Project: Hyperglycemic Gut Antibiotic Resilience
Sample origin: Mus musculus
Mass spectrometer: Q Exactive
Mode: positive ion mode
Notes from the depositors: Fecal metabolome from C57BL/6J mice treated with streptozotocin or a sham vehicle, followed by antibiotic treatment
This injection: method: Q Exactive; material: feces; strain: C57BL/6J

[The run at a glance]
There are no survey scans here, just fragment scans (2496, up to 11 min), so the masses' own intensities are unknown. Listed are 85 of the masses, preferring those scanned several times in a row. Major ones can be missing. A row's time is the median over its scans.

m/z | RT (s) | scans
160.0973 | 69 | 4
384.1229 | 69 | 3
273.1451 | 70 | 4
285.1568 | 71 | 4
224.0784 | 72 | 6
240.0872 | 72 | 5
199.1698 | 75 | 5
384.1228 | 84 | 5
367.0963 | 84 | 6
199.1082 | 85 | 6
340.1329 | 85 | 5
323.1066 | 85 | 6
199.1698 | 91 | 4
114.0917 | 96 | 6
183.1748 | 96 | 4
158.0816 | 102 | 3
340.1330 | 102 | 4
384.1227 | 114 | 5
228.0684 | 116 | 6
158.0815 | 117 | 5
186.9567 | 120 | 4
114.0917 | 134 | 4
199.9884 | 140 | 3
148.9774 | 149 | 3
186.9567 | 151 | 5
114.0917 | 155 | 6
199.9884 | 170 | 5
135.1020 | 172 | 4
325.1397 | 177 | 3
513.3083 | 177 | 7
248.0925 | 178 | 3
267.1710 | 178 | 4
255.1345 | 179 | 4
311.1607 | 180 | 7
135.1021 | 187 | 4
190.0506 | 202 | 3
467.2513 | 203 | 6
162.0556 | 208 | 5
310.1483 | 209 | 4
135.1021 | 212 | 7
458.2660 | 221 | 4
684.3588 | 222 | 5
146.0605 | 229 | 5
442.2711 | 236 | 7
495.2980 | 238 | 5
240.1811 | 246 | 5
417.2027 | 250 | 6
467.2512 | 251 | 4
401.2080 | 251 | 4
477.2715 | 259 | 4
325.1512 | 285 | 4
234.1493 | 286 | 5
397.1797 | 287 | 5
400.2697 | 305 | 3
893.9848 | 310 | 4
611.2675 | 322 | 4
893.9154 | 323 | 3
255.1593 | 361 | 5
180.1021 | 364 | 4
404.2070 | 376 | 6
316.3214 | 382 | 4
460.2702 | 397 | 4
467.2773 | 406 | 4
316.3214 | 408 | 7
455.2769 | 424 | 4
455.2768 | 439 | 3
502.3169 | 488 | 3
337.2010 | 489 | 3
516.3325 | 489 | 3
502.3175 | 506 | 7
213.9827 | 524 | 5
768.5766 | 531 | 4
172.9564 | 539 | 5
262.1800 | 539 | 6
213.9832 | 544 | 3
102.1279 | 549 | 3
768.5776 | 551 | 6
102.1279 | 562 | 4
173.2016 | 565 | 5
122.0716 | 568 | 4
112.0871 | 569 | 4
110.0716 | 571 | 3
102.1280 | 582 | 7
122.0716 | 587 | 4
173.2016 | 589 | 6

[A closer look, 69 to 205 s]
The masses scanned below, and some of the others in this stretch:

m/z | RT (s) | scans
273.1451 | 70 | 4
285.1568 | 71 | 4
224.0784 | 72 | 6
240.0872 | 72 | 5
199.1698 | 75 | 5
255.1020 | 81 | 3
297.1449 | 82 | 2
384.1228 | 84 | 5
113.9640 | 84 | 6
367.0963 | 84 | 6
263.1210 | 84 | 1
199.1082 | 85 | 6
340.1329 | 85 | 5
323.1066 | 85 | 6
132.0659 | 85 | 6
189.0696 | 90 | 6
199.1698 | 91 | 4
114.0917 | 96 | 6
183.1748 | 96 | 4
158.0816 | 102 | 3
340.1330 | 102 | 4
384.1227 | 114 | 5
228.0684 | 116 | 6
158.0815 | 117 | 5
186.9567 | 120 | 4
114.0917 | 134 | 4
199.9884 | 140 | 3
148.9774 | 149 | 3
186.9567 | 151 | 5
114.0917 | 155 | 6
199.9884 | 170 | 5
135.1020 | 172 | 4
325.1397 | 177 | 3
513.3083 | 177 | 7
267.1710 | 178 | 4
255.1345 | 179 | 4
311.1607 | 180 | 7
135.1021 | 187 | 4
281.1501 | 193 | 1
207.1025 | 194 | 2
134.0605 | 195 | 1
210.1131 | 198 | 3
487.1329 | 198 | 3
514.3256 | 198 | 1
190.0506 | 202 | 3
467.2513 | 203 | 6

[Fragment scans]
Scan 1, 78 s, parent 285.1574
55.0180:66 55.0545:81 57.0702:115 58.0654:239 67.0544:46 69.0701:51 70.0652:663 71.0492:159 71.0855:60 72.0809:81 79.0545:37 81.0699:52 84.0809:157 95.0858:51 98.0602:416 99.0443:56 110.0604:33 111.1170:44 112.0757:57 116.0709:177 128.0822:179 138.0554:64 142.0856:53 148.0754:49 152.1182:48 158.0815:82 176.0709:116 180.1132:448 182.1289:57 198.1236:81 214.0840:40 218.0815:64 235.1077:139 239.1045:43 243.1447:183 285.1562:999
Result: C12H21N4O4+; most likely C12H20N4O4 as [M+H]+. No structure assigned. Confidence 0.77. Class: Carboxylic acids and derivatives.
Fragment ions:
  285.1562: precursor
  243.1447: C10H19N4O3+ loss of C2H2O
  198.1236: C9H16N3O2+ loss of C3H5NO2
  182.1289: C9H16N3O+
  180.1132: C9H14N3O+
  176.0709: C10H10NO2+
  158.0815: C7H12NO3+
  152.1182: C8H14N3+
  148.0754: C9H10NO+
  142.0856: C7H12NO2+
  138.0554: C7H8NO2+
  128.0822: C5H10N3O+
  116.0709: C5H10NO2+
  112.0757: C6H10NO+
  111.1170: C8H15+
  110.0604: C6H8NO+
  99.0443: C5H7O2+
  98.0602: C5H8NO+
  95.0858: C7H11+
  84.0809: C5H10N+
  81.0699: C6H9+
  79.0545: C6H7+
  72.0809: C4H10N+
  71.0855: C5H11+
  71.0492: C4H7O+
  70.0652: C4H8N+
  69.0701: C5H9+
  67.0544: C5H7+
  58.0654: C3H8N+
  57.0702: C4H9+
  55.0545: C4H7+
  55.0180: C3H3O+
Possible structures for C12H20N4O4 [M+H]+ (probability):
  CC(=O)NC(CCCN=C1NC(=O)C(C)N1C)C(=O)O (in silico): 0.13
  something else: 0.87

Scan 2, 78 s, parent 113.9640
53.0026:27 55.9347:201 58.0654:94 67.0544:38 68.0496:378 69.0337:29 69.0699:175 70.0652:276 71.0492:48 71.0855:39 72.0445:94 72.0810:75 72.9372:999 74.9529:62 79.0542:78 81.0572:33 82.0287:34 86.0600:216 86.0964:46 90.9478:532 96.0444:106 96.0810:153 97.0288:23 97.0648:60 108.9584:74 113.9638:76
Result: Reads as iron adduct ion (FeC2H4NO+). Confidence 0.97.

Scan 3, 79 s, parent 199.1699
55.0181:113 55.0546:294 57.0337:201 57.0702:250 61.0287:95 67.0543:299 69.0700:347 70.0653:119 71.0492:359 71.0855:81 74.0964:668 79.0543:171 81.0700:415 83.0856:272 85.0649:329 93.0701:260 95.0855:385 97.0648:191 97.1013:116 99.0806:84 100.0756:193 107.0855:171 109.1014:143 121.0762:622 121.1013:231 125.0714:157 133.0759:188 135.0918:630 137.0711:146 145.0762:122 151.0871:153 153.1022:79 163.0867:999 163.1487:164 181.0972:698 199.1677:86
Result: Mass differences fit 2 H2O to 163.1487. By mass alone: 109.1014 C8H13+, 99.0806 C6H11O+, 97.1013 C7H13+, 97.0648 C6H9O+, 95.0855 C7H11+, 85.0649 C5H9O+, 83.0856 C6H11+, 81.0700 C6H9+, 71.0855 C5H11+, 71.0492 C4H7O+, 69.0700 C5H9+, 67.0543 C5H7+, 61.0287 C2H5O2+, 57.0702 C4H9+, 57.0337 C3H5O+, 55.0546 C4H7+, 55.0181 C3H3O+.

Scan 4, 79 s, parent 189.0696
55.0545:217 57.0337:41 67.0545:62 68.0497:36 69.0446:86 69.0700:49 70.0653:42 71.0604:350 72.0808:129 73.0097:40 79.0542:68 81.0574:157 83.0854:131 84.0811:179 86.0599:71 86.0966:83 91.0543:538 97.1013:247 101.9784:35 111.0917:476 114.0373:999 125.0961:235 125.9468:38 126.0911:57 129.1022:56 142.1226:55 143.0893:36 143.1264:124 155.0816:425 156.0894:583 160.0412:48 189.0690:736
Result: Tentative composition C7H13N2O2S+. The call may need more than this one scan. Confidence 0.79.
Fragment ions:
  189.0690: precursor
  155.0816: C7H11N2O2+ loss of H2S
  129.1022: C6H13N2O+ loss of COS
  126.0911: C7H12NO+ loss of HNOS
  114.0373: C5H8NS+ loss of C2H5NO2
  111.0917: C6H11N2+ loss of CH2O2S
  97.1013: C7H13+ loss of N2O2S
  91.0543: C7H7+
  86.0966: C5H12N+
  86.0599: C4H8NO+
  84.0811: C5H10N+
  83.0854: C6H11+
  79.0542: C6H7+
  73.0097: C3H5S+
  72.0808: C4H10N+
  71.0604: C3H7N2+
  70.0653: C4H8N+
  69.0700: C5H9+
  69.0446: C3H5N2+
  67.0545: C5H7+
  57.0337: C3H5O+
  55.0545: C4H7+

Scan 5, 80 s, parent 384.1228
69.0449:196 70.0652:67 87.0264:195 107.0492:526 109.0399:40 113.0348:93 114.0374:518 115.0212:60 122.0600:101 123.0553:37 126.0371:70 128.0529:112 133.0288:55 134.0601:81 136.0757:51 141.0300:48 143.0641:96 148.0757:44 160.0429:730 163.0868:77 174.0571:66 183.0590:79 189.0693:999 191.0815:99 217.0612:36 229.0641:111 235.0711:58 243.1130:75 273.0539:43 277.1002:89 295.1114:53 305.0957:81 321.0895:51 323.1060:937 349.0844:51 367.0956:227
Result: Tentative composition C16H22N3O6S+. Confidence 0.81. Class: Carboxylic acids and derivatives.
Fragment ions:
  367.0956: C16H19N2O6S+ loss of NH3
  349.0844: C16H17N2O5S+ loss of H2O + NH3
  323.1060: C15H19N2O4S+ loss of CH3NO2
  321.0895: C15H17N2O4S+ loss of CH5NO2
  305.0957: C15H17N2O3S+ loss of CH5NO3
  295.1114: C14H19N2O3S+ loss of C2H3NO3
  277.1002: C14H17N2O2S+
  273.0539: C10H13N2O5S+
  243.1130: C14H15N2O2+
  235.0711: C11H11N2O4+
  229.0641: C9H13N2O3S+
  191.0815: C10H11N2O2+
  183.0590: C8H11N2OS+
  163.0868: C9H11N2O+
  160.0429: C6H10NO2S+
  148.0757: C9H10NO+
  143.0641: C6H11N2S+
  141.0300: C5H5N2O3+
  136.0757: C8H10NO+
  134.0601: C8H8NO+
  133.0288: C8H5O2+
  128.0529: C6H10NS+
  126.0371: C6H8NS+
  122.0600: C7H8NO+
  115.0212: C5H7OS+
  114.0374: C5H8NS+
  113.0348: C4H5N2O2+
  109.0399: C5H5N2O+
  107.0492: C7H7O+
  87.0264: C4H7S+
  70.0652: C4H8N+
  69.0449: C3H5N2+

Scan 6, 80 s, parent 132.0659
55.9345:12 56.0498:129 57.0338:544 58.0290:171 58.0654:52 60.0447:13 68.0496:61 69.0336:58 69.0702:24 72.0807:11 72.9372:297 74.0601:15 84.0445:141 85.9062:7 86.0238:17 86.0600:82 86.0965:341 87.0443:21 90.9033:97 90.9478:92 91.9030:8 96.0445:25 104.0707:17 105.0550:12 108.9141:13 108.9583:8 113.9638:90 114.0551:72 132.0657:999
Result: C5H10NO3+; most likely C5H9NO3 as [M+H]+. No structure assigned. Confidence 0.86.
Fragment ions:
  132.0657: precursor
  114.0551: C5H8NO2+ loss of H2O
  96.0445: C5H6NO+ loss of 2 H2O
  86.0600: C4H8NO+ loss of CH2O2
  84.0445: C4H6NO+ loss of CH4O2
  69.0336: C4H5O+ loss of CH5NO2
  68.0496: C4H6N+ loss of CH2O2 + H2O
  58.0654: C3H8N+ loss of C2H2O3
  58.0290: C2H4NO+ loss of C3H6O2
  57.0338: C3H5O+ loss of C2H5NO2
  56.0498: C3H6N+ loss of C2H4O3

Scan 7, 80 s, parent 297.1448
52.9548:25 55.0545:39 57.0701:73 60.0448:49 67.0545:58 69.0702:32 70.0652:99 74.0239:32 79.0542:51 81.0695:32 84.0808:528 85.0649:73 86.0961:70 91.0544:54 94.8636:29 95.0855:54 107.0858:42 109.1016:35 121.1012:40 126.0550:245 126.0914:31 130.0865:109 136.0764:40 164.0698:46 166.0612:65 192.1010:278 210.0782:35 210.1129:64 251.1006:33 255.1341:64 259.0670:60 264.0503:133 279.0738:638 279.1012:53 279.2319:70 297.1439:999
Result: C14H21N2O5+; most likely C14H20N2O5 as [M+H]+. No structure assigned. Confidence 0.93. Class: Carboxylic acids and derivatives.
Fragment ions:
  297.1439: precursor
  255.1341: C12H19N2O4+ loss of C2H2O
  210.1129: C11H16NO3+ loss of C3H5NO2
  164.0698: C9H10NO2+
  136.0764: C8H10NO+
  130.0865: C6H12NO2+
  126.0914: C7H12NO+
  126.0550: C6H8NO2+
  121.1012: C9H13+
  109.1016: C8H13+
  107.0858: C8H11+
  95.0855: C7H11+
  91.0544: C7H7+
  86.0961: C5H12N+
  85.0649: C5H9O+
  84.0808: C5H10N+
  81.0695: C6H9+
  79.0542: C6H7+
  74.0239: C2H4NO2+
  70.0652: C4H8N+
  69.0702: C5H9+
  67.0545: C5H7+
  60.0448: C2H6NO+
  57.0701: C4H9+
  55.0545: C4H7+
Possible structures for C14H20N2O5 [M+H]+ (probability):
  CC(=O)NC(CCCCn1ccc(=O)c(O)c1C)C(=O)O (in silico): 0.10
  CC(=O)NC(CCCCn1cc(O)c(=O)cc1C)C(=O)O (in silico): 0.07
  something else: 0.83

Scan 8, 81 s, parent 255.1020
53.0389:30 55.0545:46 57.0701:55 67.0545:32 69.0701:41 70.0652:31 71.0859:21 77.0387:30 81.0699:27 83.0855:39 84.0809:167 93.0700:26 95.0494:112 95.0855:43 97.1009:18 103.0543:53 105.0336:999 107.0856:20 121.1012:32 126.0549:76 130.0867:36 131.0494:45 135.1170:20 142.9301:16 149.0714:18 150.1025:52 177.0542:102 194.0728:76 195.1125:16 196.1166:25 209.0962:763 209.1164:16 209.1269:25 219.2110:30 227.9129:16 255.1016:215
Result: Mass differences fit CH2O2 to 209.0962, C6H6 to 177.0542. By mass alone: 150.1025 C8H12N3+, 103.0543 C8H7+, 95.0494 C6H7O+, 84.0809 C5H10N+, 57.0701 C4H9+. Possible markers: 84.0809 (lysine or pipecolate immonium).

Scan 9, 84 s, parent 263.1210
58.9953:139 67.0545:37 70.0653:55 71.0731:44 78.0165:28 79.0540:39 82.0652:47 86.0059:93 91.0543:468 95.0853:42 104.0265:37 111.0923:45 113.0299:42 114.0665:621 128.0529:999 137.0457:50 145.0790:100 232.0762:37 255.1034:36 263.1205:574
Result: C14H19N2OS+; most likely C14H18N2OS as [M+H]+. No structure assigned. Confidence 0.85. Class: Benzene and substituted derivatives. This scan alone may not settle the call.
Fragment ions:
  263.1205: precursor
  145.0790: C6H13N2S+
  128.0529: C6H10NS+
  111.0923: C6H11N2+
  95.0853: C7H11+
  91.0543: C7H7+
  86.0059: C3H4NS+
  82.0652: C5H8N+
  70.0653: C4H8N+
  58.9953: C2H3S+

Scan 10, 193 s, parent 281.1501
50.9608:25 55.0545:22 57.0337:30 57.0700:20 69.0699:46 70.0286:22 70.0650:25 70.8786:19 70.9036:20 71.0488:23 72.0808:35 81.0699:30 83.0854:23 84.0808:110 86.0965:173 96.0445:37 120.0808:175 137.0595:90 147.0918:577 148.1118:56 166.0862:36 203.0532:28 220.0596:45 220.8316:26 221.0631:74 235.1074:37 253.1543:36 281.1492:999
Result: Tentative composition C14H21N2O4+. Confidence 0.76.
Fragment ions:
  281.1492: precursor
  253.1543: C13H21N2O3+ loss of CO
  235.1074: C12H15N2O3+ loss of C2H6O
  166.0862: C9H12NO2+
  148.1118: C10H14N+
  147.0918: C9H11N2+
  137.0595: C8H9O2+
  120.0808: C8H10N+
  96.0445: C5H6NO+
  86.0965: C5H12N+
  84.0808: C5H10N+
  81.0699: C6H9+
  72.0808: C4H10N+
  71.0488: C4H7O+
  70.0650: C4H8N+
  69.0699: C5H9+
  57.0337: C3H5O+
Possible structures for C14H20N2O4 [M+H]+ (probability):
  Cc1cc2ncn(CC(O)C(O)C(O)CO)c2cc1C (in silico): 0.13
  something else: 0.87

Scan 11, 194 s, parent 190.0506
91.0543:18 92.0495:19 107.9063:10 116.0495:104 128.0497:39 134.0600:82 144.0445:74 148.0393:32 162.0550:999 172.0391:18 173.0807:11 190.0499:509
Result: Tentatively Kynurenic acid, O=C(O)c1cc(=O)c2ccccc2[nH]1 (C10H7NO3, [M+H]+). Confidence 0.68. Class: Quinolines and derivatives.
Fragment ions:
  190.0499: precursor
  162.0550: C9H8NO2+ loss of CO
  144.0445: C9H6NO+ loss of CH2O2
  134.0600: C8H8NO+ loss of C2O2
  116.0495: C8H6N+ loss of C2H2O3
Possible structures for C10H7NO3 [M+H]+ (probability):
  Kynurenic acid, O=C(O)c1cc(=O)c2ccccc2[nH]1: 0.68
  8-hydroxy-2-quinolinecarboxylic acid, O=C(O)c1ccc2cccc(O)c2n1: 0.05
  something else: 0.27

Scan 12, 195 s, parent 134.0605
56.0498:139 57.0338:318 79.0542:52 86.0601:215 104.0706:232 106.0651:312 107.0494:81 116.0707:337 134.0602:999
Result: C8H8NO+; most likely C8H7NO as [M+H]+. No structure assigned.

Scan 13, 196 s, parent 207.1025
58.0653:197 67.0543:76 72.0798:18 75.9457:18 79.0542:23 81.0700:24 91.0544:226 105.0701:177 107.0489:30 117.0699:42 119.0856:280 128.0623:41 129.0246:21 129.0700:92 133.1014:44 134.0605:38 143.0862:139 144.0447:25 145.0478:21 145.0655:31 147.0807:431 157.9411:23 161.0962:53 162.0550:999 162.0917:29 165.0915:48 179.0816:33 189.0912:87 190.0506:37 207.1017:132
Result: Tentative composition C12H15O3+. Confidence 0.82.
Fragment ions:
  207.1017: precursor
  189.0912: C12H13O2+ loss of H2O
  165.0915: C10H13O2+ loss of C2H2O
  161.0962: C11H13O+ loss of CH2O2
  147.0807: C10H11O+ loss of C2H4O2
  143.0862: C11H11+ loss of CH2O2 + H2O
  133.1014: C10H13+ loss of C2H2O3
  129.0700: C10H9+ loss of C2H6O3
  119.0856: C9H11+ loss of C3H4O3
  117.0699: C9H9+ loss of C3H6O3
  105.0701: C8H9+
  91.0544: C7H7+
  67.0543: C5H7+
Possible structures for C12H14O3 [M+H]+ (probability):
  CC(=O)C=CC=CC=CC1CCC(=O)O1 (in silico): 0.15
  1,3a,4,6,7,8a,9,9a-octahydroazuleno[6,7-b]furan-2,8-dione, O=C1CC2CC3C(=O)CCC3=CCC2O1: 0.09
  something else: 0.76

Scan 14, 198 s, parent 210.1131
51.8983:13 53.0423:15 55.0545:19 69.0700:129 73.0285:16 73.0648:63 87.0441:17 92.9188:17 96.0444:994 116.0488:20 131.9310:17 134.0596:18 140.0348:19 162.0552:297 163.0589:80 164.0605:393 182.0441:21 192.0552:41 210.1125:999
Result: Tentative composition C11H16NO3+. Confidence 0.76.
Fragment ions:
  210.1125: precursor
  162.0552: C9H8NO2+
  96.0444: C5H6NO+
  73.0648: C4H9O+
  69.0700: C5H9+
Possible structures for C11H15NO3 [M+H]+ (probability):
  2-(3-hydroxypyridin-1-ium-1-yl)-4-methylpentanoate, CC(C)CC(C(=O)[O-])[n+]1cccc(O)c1: 0.14
  something else: 0.86

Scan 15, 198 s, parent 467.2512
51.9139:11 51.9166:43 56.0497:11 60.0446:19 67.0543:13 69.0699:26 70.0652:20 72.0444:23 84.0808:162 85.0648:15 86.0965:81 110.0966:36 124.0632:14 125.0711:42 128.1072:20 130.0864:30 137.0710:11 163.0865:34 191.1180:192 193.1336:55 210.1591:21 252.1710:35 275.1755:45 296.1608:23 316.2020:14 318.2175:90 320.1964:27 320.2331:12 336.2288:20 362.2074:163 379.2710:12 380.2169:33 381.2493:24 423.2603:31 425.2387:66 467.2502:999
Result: Tentative composition C22H35N4O7+. Confidence 0.66. Class: Carboxylic acids and derivatives.
Fragment ions:
  467.2502: precursor
  425.2387: C20H33N4O6+ loss of C2H2O
  423.2603: C21H35N4O5+ loss of CO2
  381.2493: C19H33N4O4+ loss of C3H2O3
  380.2169: C19H30N3O5+ loss of C3H5NO2
  379.2710: C20H35N4O3+ loss of C2O4
  362.2074: C19H28N3O4+
  336.2288: C18H30N3O3+
  320.2331: C18H30N3O2+
  320.1964: C17H26N3O3+
  318.2175: C18H28N3O2+
  316.2020: C18H26N3O2+
  296.1608: C14H22N3O4+
  275.1755: C16H23N2O2+
  252.1710: C13H22N3O2+
  193.1336: C11H17N2O+
  191.1180: C11H15N2O+
  163.0865: C9H11N2O+
  137.0710: C7H9N2O+
  130.0864: C6H12NO2+
  128.1072: C7H14NO+
  125.0711: C6H9N2O+
  110.0966: C7H12N+
  86.0965: C5H12N+
  85.0648: C5H9O+
  84.0808: C5H10N+
  72.0444: C3H6NO+
  70.0652: C4H8N+
  69.0699: C5H9+
  67.0543: C5H7+
  60.0446: C2H6NO+
  56.0497: C3H6N+
Possible structures for C22H34N4O7 [M+H]+ (probability):
  CC(=O)NC(CCCCN=c1ccn(CCCCC(NC(C)=O)C(=O)O)c(C)c1O)C(=O)O: 0.11
  something else: 0.89

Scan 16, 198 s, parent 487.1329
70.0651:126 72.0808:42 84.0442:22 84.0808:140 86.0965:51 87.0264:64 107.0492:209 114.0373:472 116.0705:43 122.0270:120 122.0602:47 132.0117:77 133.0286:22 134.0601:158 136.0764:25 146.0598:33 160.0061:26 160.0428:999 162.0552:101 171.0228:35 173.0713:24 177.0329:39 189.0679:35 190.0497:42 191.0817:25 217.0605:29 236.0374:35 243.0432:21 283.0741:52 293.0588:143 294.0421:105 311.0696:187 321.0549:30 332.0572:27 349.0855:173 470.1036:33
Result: C19H27N4O7S2+; most likely C19H23N3O7S2 as [M+NH4]+. No structure assigned. Confidence 0.86.
Fragment ions:
  311.0696: C13H15N2O5S+
  283.0741: C12H15N2O4S+
  190.0497: C10H8NO3+
  162.0552: C9H8NO2+
  160.0428: C6H10NO2S+
  134.0601: C8H8NO+
  132.0117: C4H6NO2S+
  122.0602: C7H8NO+
  122.0270: C3H8NO2S+
  116.0705: C5H10NO2+
  114.0373: C5H8NS+
  107.0492: C7H7O+
  87.0264: C4H7S+
  86.0965: C5H12N+
  84.0808: C5H10N+
  72.0808: C4H10N+
  70.0651: C4H8N+

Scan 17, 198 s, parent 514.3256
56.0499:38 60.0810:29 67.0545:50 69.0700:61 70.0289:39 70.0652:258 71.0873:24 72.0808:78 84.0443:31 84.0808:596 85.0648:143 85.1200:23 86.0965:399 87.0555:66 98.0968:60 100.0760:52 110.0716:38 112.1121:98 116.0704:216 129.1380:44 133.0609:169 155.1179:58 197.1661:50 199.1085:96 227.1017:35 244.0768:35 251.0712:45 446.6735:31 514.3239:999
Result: By mass alone: 155.1179 C8H15N2O+, 116.0704 C5H10NO2+, 112.1121 C7H14N+, 110.0716 C5H8N3+, 100.0760 C5H10NO+, 98.0968 C6H12N+, 87.0555 C3H7N2O+, 86.0965 C5H12N+, 85.0648 C5H9O+, 84.0808 C5H10N+, 84.0443 C4H6NO+, 72.0808 C4H10N+, 70.0652 C4H8N+, 70.0289 C3H4NO+, 69.0700 C5H9+, 67.0545 C5H7+, 56.0499 C3H6N+. Possible markers: 86.0965 (leucine or isoleucine immonium), 84.0808 (lysine or pipecolate immonium), 70.0652 (proline immonium).

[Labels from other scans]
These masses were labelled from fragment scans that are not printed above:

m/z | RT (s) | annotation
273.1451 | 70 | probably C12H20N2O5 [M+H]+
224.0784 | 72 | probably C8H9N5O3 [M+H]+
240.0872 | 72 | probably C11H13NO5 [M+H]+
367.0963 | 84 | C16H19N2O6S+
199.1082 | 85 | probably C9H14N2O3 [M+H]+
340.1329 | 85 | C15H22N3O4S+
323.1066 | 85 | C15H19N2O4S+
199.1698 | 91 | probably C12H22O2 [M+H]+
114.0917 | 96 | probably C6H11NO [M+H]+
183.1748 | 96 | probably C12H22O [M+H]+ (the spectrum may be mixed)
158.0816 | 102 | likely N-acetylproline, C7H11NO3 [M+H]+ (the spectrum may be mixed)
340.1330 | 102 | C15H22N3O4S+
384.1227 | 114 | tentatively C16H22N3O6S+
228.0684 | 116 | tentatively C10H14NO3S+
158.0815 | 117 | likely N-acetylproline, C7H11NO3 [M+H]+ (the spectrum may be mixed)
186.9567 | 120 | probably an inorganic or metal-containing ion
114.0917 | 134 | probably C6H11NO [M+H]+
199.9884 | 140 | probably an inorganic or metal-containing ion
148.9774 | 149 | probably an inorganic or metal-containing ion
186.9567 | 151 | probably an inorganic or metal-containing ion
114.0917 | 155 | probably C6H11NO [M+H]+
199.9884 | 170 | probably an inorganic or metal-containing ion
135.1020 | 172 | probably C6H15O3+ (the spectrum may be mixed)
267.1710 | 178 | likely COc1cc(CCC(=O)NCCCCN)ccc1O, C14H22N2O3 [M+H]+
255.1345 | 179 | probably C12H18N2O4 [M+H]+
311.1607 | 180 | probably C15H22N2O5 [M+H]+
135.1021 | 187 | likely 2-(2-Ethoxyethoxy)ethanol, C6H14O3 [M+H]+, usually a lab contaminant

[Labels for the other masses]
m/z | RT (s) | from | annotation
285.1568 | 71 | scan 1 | probably C12H20N4O4 [M+H]+
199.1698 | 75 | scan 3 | unassigned
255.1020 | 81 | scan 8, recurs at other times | unassigned (perhaps background, or a peak's tail)
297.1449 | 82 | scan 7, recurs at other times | probably C14H20N2O5 [M+H]+ (perhaps background, or a peak's tail)
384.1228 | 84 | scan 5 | tentatively C16H22N3O6S+
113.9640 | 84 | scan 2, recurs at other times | probably an iron adduct ion (perhaps background, or a peak's tail)
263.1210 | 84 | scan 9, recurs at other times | probably C14H18N2OS [M+H]+ (perhaps background, or a peak's tail)
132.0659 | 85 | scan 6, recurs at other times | probably C5H9NO3 [M+H]+ (perhaps background, or a peak's tail)
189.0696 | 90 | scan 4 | tentatively C7H13N2O2S+
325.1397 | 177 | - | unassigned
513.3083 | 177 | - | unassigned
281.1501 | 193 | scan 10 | tentatively C14H21N2O4+
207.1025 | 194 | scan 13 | tentatively C12H15O3+
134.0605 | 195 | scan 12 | probably C8H7NO [M+H]+
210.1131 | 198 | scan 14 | tentatively C11H16NO3+
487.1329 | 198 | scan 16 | probably C19H23N3O7S2 [M+NH4]+
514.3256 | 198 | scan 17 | unassigned
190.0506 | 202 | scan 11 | tentatively Kynurenic acid, C10H7NO3 [M+H]+
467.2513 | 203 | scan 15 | tentatively C22H35N4O7+